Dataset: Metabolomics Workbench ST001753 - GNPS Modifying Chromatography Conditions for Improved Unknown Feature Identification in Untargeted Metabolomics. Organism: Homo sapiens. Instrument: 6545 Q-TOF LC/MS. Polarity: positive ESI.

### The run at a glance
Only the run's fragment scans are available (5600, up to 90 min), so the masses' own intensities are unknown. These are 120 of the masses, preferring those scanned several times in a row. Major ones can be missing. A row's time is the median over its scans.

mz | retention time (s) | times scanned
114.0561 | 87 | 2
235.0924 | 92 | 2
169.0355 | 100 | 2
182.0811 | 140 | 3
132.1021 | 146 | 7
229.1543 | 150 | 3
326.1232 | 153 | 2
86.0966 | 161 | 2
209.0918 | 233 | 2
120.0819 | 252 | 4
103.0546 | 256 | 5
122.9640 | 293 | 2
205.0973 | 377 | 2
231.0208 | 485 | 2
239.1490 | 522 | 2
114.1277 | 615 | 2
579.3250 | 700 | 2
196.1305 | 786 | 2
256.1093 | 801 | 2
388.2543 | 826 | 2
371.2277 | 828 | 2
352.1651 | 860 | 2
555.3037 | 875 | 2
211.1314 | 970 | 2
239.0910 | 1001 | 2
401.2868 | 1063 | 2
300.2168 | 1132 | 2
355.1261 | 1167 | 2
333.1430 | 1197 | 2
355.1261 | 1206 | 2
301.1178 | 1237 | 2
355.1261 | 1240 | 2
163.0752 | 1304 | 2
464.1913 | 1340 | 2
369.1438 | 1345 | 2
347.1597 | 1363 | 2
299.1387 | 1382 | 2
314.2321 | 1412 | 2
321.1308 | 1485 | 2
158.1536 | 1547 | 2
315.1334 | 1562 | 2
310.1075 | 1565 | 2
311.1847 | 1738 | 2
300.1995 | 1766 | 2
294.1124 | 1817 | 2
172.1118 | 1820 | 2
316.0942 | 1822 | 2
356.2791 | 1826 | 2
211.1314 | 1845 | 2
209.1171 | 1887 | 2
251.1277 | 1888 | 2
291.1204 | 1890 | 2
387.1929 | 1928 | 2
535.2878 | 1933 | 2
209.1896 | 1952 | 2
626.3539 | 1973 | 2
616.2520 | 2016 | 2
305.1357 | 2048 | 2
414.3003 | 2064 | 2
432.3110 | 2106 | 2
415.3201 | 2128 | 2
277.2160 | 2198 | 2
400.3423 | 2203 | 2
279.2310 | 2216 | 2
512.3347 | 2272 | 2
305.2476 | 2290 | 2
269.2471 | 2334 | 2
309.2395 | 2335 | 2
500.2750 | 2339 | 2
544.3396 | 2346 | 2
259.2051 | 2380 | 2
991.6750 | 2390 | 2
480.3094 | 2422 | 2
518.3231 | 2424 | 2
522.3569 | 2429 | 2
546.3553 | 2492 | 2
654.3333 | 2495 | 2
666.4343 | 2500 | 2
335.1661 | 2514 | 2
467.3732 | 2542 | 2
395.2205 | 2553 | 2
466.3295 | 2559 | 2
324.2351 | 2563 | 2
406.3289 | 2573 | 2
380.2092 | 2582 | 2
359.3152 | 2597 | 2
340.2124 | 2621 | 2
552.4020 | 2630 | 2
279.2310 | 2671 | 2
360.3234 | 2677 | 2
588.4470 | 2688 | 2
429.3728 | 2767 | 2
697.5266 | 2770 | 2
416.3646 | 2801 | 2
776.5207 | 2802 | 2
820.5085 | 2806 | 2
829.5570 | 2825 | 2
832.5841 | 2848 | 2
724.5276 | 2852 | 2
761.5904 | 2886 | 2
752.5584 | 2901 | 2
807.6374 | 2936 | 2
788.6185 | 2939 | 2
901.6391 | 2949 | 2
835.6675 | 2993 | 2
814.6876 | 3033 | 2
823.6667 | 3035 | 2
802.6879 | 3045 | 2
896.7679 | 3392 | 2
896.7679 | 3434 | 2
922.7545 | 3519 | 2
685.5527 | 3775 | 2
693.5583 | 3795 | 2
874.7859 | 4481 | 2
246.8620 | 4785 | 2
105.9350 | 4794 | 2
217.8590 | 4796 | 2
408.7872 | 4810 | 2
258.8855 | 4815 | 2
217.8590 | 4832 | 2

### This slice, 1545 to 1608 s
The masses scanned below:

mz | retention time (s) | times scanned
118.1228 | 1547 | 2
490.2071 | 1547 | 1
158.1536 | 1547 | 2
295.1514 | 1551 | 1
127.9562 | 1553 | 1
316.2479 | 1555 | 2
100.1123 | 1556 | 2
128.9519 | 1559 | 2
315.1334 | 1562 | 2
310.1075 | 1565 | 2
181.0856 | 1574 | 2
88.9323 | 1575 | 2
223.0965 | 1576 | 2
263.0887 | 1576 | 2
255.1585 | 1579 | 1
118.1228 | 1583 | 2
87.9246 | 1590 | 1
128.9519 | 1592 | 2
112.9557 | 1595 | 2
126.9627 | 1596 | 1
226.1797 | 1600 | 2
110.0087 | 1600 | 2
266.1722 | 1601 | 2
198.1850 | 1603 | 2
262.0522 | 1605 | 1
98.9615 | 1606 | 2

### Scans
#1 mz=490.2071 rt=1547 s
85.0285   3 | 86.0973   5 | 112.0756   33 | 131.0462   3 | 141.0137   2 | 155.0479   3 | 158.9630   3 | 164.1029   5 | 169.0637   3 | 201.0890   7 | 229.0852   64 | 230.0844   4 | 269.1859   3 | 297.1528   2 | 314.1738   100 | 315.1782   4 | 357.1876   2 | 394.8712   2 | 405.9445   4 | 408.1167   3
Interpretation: Ion C25H32NO9+, likely [M+H]+ of C25H31NO9; structure open.
Peaks: 314.1738: C19H24NO3+ (loss of C6H8O6) | 229.0852: C14H13O3+ | 112.0756: C6H10NO+ | 86.0973: C5H12N+
Possible structures for C25H31NO9 [M+H]+ (probability): COc1cc(C=CC=CC=CC(=O)N2CCCCC2)ccc1OC1OC(C(=O)O)C(O)C(O)C1O (in silico) (15%) | other (85%)

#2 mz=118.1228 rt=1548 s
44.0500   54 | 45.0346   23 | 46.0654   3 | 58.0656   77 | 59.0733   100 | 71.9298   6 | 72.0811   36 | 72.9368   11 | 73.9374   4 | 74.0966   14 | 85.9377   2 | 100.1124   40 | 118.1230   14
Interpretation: Likely N,N-Diethylethanolamine, CCN(CC)CCO (C6H15NO, [M+H]+). Class: Organonitrogen compounds.
Peaks: 118.1230: C6H16NO+ precursor | 100.1124: C6H14N+ (loss of H2O) | 74.0966: C4H12N+ (loss of C2H4O) | 72.0811: C4H10N+ (loss of C2H6O) | 58.0656: C3H8N+ (loss of C3H8O) | 45.0346: C2H5O+ (loss of C4H11N) | 44.0500: C2H6N+ (loss of C4H10O)
Possible structures for C6H15NO [M+H]+ (probability): N,N-Diethylethanolamine, CCN(CC)CCO (80%) | other (20%)

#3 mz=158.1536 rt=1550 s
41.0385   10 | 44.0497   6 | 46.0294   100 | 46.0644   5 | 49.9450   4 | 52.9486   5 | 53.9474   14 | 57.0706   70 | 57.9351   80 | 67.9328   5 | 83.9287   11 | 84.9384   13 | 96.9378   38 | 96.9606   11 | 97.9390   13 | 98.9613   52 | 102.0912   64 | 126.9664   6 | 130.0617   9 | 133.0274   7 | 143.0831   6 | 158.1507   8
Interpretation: Ion C9H20NO+, likely [M+H]+ of C9H19NO; structure open.
Peaks: 102.0912: C5H12NO+ (loss of C4H8) | 57.0706: C4H9+ (loss of C5H11NO) | 46.0644: C2H8N+ (loss of C7H12O) | 46.0294: CH4NO+ (loss of C8H16) | 44.0497: C2H6N+ (loss of C7H14O) | 41.0385: C3H5+ (loss of C6H15NO)
Possible structures for C9H19NO [M+H]+ (probability): N,N-dibutylformamide, CCCCN(C=O)CCCC (11%) | N,N-bis(2-methylpropyl)formamide, CC(C)CN(C=O)CC(C)C (6%) | other (83%)

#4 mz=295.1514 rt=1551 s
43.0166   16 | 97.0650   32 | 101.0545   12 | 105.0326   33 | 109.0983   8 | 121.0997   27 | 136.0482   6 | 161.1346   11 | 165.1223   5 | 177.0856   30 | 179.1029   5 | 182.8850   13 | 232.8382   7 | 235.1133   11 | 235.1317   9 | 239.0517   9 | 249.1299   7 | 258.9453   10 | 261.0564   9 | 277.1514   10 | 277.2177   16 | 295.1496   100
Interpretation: Losses from the precursor: C2H4O2 to 235.1317. Fragments with one fitting formula: 165.1223 C6H17N2O3+, 43.0166 C2H3O+. No confident formula. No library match.

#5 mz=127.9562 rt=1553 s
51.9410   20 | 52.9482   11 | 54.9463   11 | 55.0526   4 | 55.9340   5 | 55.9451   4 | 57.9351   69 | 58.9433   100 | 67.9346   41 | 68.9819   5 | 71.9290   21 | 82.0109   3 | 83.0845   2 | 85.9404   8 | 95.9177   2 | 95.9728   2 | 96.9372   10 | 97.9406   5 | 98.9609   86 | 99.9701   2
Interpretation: Reads as inorganic or metal-containing ion.

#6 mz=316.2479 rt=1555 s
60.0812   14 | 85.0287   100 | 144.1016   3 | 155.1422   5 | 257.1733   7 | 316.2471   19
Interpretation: C17H33NO4, seen as [M+H]+: CAR 10:0. Belongs to acylcarnitine.
Peaks: 316.2471: C17H34NO4+ precursor | 257.1733: C14H25O4+ (loss of C3H9N) | 155.1422: C10H19O+ (loss of C7H15NO3) | 144.1016: C7H14NO2+ (loss of C10H20O2) | 85.0287: C4H5O2+ | 60.0812: C3H10N+

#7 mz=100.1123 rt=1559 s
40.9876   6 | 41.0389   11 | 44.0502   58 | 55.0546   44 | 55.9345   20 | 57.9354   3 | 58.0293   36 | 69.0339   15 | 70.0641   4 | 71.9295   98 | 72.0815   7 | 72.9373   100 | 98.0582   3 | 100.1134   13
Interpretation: Ion C6H14N+, likely [M+H]+ of C6H13N; structure open. Much of the strong signal is not assigned to this ion.

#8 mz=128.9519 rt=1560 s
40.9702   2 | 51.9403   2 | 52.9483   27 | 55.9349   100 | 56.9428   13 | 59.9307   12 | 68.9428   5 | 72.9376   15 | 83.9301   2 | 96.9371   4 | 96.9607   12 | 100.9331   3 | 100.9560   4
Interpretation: Reads as inorganic or metal-containing ion.

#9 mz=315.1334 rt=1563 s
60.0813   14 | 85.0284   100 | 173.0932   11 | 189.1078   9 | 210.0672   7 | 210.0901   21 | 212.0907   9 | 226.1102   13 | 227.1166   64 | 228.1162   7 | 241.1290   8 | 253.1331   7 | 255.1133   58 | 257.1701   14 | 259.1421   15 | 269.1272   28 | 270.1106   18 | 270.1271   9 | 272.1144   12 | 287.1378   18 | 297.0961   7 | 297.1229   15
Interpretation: Ion C17H19N2O4+, likely [M+H]+ of C17H18N2O4; structure open.
Peaks: 297.1229: C17H17N2O3+ (loss of H2O) | 287.1378: C16H19N2O3+ (loss of CO) | 270.1106: C16H16NO3+ (loss of CH3NO) | 269.1272: C16H17N2O2+ (loss of CH2O2) | 259.1421: C15H19N2O2+ (loss of C2O2) | 255.1133: C15H15N2O2+ (loss of C2H4O2) | 253.1331: C16H17N2O+ (loss of CH2O3) | 227.1166: C14H15N2O+ (loss of C3H4O3) | 212.0907: C10H14NO4+ (loss of C7H5N) | 210.0901: C14H12NO+ (loss of C3H7NO3) | 173.0932: C7H13N2O3+ (loss of C10H6O) | 85.0284: C4H5O2+ | 60.0813: C3H10N+
Possible structures for C17H18N2O4 [M+H]+ (probability): C=CC1=C(C)C(=O)NC1=Cc1[nH]c(C=O)c(CCC(=O)O)c1C (8%) | C=CC1=C(C)C(=Cc2[nH]c(C=O)c(CCC(=O)O)c2C)NC1=O (4%) | other (88%)

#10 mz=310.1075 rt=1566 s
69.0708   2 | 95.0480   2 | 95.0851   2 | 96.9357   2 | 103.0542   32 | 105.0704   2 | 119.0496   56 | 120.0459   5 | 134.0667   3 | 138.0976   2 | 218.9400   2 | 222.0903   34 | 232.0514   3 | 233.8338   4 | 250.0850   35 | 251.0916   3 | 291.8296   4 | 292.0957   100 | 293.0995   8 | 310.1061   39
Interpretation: Tentatively O=C(O)CCc1nc(-c2ccc(O)cc2)c(-c2ccccc2)o1 or a related isomer (C18H15NO4, [M+H]+). Class: Azoles.
Peaks: 310.1061: C18H16NO4+ precursor | 292.0957: C18H14NO3+ (loss of H2O) | 250.0850: C16H12NO2+ (loss of C2H4O2) | 222.0903: C15H12NO+ (loss of C3H4O3) | 119.0496: C8H7O+ (loss of C10H9NO3) | 103.0542: C8H7+
Possible structures for C18H15NO4 [M+H]+ (probability): O=C(O)CCc1nc(-c2ccc(O)cc2)c(-c2ccccc2)o1 (33%) | O=C(O)CCc1nc(-c2ccccc2)c(-c2ccc(O)cc2)o1 (11%) | other (56%)

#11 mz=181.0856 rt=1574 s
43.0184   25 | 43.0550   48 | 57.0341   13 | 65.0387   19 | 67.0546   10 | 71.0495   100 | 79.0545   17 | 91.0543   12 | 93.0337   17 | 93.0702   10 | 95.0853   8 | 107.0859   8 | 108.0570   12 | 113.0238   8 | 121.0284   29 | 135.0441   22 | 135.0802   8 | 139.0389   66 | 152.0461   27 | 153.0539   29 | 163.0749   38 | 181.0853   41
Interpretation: Composition C10H13O3+; not identified further. May be an in-source fragment.
Peaks: 181.0853: C10H13O3+ precursor | 163.0749: C10H11O2+ (loss of H2O) | 153.0539: C8H9O3+ (loss of C2H4) | 139.0389: C7H7O3+ (loss of C3H6) | 135.0802: C9H11O+ (loss of CH2O2) | 135.0441: C8H7O2+ (loss of C2H6O) | 121.0284: C7H5O2+ (loss of C3H8O) | 113.0238: C5H5O3+ (loss of C5H8) | 107.0859: C8H11+ (loss of C2H2O3) | 95.0853: C7H11+ (loss of C3H2O3) | 93.0702: C7H9+ (loss of C3H4O3) | 93.0337: C6H5O+ (loss of C4H8O2) | 91.0543: C7H7+ (loss of C3H6O3) | 79.0545: C6H7+ (loss of C4H6O3) | 71.0495: C4H7O+ (loss of C6H6O2) | 67.0546: C5H7+ (loss of C5H6O3) | 65.0387: C5H5+ (loss of C5H8O3) | 57.0341: C3H5O+ (loss of C7H8O2) | 43.0550: C3H7+ (loss of C7H6O3) | 43.0184: C2H3O+ (loss of C8H10O2)

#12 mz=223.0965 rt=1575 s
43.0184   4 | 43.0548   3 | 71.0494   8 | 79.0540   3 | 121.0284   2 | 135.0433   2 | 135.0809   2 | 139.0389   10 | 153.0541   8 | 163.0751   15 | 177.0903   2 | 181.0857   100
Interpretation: Composition C12H15O4+; not identified further. Class: Fatty Acyls.
Peaks: 181.0857: C10H13O3+ (loss of C2H2O) | 163.0751: C10H11O2+ (loss of C2H4O2) | 153.0541: C8H9O3+ (loss of C4H6O) | 139.0389: C7H7O3+ (loss of C5H8O) | 71.0494: C4H7O+ (loss of C8H8O3)

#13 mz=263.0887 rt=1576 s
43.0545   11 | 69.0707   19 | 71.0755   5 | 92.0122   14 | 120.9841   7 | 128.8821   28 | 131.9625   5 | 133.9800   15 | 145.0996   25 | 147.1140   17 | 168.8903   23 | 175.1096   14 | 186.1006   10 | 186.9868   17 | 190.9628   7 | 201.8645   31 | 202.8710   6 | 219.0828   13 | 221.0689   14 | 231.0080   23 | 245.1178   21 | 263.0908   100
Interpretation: Best ion formula, uncertain: C12H16NaO5+. A better scan would help confirm this. Much of the strong signal is not assigned to this ion.

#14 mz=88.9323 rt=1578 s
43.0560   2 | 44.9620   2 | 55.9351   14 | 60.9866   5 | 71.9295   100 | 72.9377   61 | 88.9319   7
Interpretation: Reads as inorganic or metal-containing ion.

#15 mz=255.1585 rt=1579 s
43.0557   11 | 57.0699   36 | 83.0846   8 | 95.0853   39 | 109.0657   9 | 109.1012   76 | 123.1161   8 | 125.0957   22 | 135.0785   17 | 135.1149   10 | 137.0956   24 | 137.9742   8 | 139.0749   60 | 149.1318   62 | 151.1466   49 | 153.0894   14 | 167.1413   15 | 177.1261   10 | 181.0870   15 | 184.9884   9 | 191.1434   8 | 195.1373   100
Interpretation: Composition C14H23O4+; not identified further.
Peaks: 195.1373: C12H19O2+ (loss of C2H4O2) | 191.1434: C13H19O+ (loss of CH2O2 + H2O) | 181.0870: C10H13O3+ (loss of C4H10O) | 177.1261: C12H17O+ (loss of C2H6O3) | 151.1466: C11H19+ (loss of C3H4O4) | 149.1318: C11H17+ (loss of C3H6O4) | 139.0749: C8H11O2+ (loss of C6H12O2) | 137.0956: C9H13O+ (loss of C5H10O3) | 125.0957: C8H13O+ (loss of C6H10O3) | 123.1161: C9H15+ (loss of C5H8O4) | 109.1012: C8H13+ (loss of C6H10O4) | 109.0657: C7H9O+ (loss of C7H14O3) | 95.0853: C7H11+ (loss of C7H12O4) | 83.0846: C6H11+ (loss of C8H12O4) | 57.0699: C4H9+ (loss of C10H14O4)

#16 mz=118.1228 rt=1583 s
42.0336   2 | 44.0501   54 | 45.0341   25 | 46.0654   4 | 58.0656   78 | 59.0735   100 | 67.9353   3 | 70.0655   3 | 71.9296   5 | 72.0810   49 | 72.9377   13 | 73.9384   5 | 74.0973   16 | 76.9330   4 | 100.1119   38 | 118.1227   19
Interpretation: Likely N,N-Diethylethanolamine, CCN(CC)CCO (C6H15NO, [M+H]+). Class: Organonitrogen compounds.
Peaks: 118.1227: C6H16NO+ precursor | 100.1119: C6H14N+ (loss of H2O) | 74.0973: C4H12N+ (loss of C2H4O) | 72.0810: C4H10N+ (loss of C2H6O) | 58.0656: C3H8N+ (loss of C3H8O) | 45.0341: C2H5O+ (loss of C4H11N) | 44.0501: C2H6N+ (loss of C4H10O)
Possible structures for C6H15NO [M+H]+ (probability): N,N-Diethylethanolamine, CCN(CC)CCO (80%) | other (20%)

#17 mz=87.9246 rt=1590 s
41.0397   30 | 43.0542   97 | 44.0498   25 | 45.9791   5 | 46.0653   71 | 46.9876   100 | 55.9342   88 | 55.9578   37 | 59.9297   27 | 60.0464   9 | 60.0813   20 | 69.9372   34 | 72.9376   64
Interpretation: Losses from the precursor: CO to 59.9297. No confident formula. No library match.

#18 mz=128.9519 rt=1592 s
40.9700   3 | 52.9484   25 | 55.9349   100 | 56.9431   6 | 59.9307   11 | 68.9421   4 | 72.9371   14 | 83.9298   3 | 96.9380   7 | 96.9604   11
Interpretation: Reads as inorganic or metal-containing ion.

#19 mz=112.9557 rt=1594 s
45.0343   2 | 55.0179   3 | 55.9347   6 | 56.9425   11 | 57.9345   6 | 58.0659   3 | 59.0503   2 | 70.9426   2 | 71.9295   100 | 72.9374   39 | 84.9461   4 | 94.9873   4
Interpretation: Reads as inorganic or metal-containing ion.

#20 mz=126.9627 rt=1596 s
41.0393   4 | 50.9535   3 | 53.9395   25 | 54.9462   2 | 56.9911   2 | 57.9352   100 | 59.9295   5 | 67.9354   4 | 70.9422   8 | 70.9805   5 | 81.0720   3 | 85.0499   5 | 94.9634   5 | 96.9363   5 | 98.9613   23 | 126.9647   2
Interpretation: Reads as inorganic or metal-containing ion.

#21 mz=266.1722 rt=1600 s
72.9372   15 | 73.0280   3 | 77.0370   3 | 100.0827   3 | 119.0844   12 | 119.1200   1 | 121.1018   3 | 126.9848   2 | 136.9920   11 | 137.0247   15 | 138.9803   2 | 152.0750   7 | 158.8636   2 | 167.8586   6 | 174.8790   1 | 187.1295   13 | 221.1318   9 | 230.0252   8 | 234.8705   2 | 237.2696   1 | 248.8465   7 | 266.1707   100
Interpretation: Composition C13H25NNaO3+; not identified further. This ion alone may not settle the call.

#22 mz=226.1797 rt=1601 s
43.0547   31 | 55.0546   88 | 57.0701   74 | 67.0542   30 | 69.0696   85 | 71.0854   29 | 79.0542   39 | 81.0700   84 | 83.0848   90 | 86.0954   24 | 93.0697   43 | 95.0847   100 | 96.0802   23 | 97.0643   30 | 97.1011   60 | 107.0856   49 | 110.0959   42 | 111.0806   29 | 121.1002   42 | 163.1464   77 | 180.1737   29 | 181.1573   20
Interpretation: Composition C13H24NO2+; not identified further.
Peaks: 181.1573: C12H21O+ (loss of CH3NO) | 180.1737: C12H22N+ (loss of CH2O2) | 121.1002: C9H13+ (loss of C4H11NO2) | 111.0806: C7H11O+ (loss of C6H13NO) | 110.0959: C7H12N+ (loss of C6H12O2) | 107.0856: C8H11+ (loss of C5H13NO2) | 97.1011: C7H13+ (loss of C6H11NO2) | 97.0643: C6H9O+ (loss of C7H15NO) | 96.0802: C6H10N+ (loss of C7H14O2) | 95.0847: C7H11+ (loss of C6H13NO2) | 93.0697: C7H9+ (loss of C6H15NO2) | 86.0954: C5H12N+ (loss of C8H12O2) | 83.0848: C6H11+ (loss of C7H13NO2) | 81.0700: C6H9+ (loss of C7H15NO2) | 79.0542: C6H7+ (loss of C7H17NO2) | 71.0854: C5H11+ (loss of C8H13NO2) | 69.0696: C5H9+ (loss of C8H15NO2) | 67.0542: C5H7+ (loss of C8H17NO2) | 57.0701: C4H9+ (loss of C9H15NO2) | 55.0546: C4H7+ (loss of C9H17NO2) | 43.0547: C3H7+ (loss of C10H17NO2)

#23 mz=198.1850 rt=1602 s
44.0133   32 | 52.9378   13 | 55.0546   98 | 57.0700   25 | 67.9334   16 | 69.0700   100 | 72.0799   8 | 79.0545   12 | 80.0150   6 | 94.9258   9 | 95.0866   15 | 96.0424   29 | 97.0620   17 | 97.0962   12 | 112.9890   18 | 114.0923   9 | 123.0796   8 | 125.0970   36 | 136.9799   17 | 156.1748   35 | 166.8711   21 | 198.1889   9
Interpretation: Ion C12H24NO+, likely [M+H]+ of C12H23NO; structure open.
Peaks: 156.1748: C10H22N+ (loss of C2H2O) | 125.0970: C8H13O+ (loss of C4H11N) | 114.0923: C6H12NO+ (loss of C6H12) | 95.0866: C7H11+ (loss of C5H13NO) | 79.0545: C6H7+ | 72.0799: C4H10N+ (loss of C8H14O) | 69.0700: C5H9+ (loss of C7H15NO) | 57.0700: C4H9+ (loss of C8H15NO) | 55.0546: C4H7+ (loss of C8H17NO) | 44.0133: CH2NO+ (loss of C11H22)
Possible structures for C12H23NO [M+H]+ (probability): Azacyclotridecan-2-one, O=C1CCCCCCCCCCCN1 (15%) | other (85%)

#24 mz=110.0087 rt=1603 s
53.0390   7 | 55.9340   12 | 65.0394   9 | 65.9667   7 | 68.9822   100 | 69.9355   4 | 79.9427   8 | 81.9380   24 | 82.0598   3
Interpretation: Reads as inorganic or metal-containing ion.

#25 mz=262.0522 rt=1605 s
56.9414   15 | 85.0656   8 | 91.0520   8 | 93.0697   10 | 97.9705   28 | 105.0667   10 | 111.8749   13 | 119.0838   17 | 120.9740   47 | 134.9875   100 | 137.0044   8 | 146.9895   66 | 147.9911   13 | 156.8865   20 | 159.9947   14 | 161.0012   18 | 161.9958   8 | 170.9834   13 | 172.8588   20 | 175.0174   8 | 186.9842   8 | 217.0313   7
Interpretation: Reads as iron adduct ion (FeC12H16NO2+).

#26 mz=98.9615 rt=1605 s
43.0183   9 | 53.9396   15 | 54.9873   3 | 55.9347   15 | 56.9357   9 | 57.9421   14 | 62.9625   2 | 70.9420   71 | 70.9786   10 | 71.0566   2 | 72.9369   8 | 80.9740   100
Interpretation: Reads as inorganic or metal-containing ion.

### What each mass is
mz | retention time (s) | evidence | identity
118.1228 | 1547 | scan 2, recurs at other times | likely N,N-Diethylethanolamine, C6H15NO [M+H]+, usually a lab contaminant (perhaps background, or a peak's tail)
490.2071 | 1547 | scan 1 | probably C25H31NO9 [M+H]+
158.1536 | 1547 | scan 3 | probably C9H19NO [M+H]+
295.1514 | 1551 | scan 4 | unassigned
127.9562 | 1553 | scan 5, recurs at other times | probably an inorganic or metal-containing ion (perhaps background, or a peak's tail)
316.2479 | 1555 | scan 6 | putatively CAR 10:0, C17H33NO4 [M+H]+
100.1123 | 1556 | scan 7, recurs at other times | probably C6H13N [M+H]+ (the spectrum may be mixed) (perhaps background, or a peak's tail)
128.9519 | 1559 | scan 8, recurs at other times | probably an inorganic or metal-containing ion (perhaps background, or a peak's tail)
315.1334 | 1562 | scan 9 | probably C17H18N2O4 [M+H]+
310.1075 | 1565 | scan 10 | tentatively O=C(O)CCc1nc(-c2ccc(O)cc2)c(-c2ccccc2)o1 or an isomer, C18H15NO4 [M+H]+
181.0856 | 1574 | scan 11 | C10H13O3+
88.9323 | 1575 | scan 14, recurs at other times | probably an inorganic or metal-containing ion (perhaps background, or a peak's tail)
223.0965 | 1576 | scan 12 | C12H15O4+
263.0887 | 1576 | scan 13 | tentatively C12H16NaO5+ (the spectrum may be mixed)
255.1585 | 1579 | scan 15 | C14H23O4+
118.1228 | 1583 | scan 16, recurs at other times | likely N,N-Diethylethanolamine, C6H15NO [M+H]+, usually a lab contaminant (perhaps background, or a peak's tail)
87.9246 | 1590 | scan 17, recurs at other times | unassigned (perhaps background, or a peak's tail)
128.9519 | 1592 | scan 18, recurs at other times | probably an inorganic or metal-containing ion (perhaps background, or a peak's tail)
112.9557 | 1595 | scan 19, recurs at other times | probably an inorganic or metal-containing ion (perhaps background, or a peak's tail)
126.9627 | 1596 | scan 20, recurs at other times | probably an inorganic or metal-containing ion (perhaps background, or a peak's tail)
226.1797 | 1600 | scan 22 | C13H24NO2+
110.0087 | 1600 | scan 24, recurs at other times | probably an inorganic or metal-containing ion (perhaps background, or a peak's tail)
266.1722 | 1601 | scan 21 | probably C13H25NNaO3+
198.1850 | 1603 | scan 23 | probably C12H23NO [M+H]+
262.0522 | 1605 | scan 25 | probably an iron adduct ion
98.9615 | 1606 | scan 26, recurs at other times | probably an inorganic or metal-containing ion (perhaps background, or a peak's tail)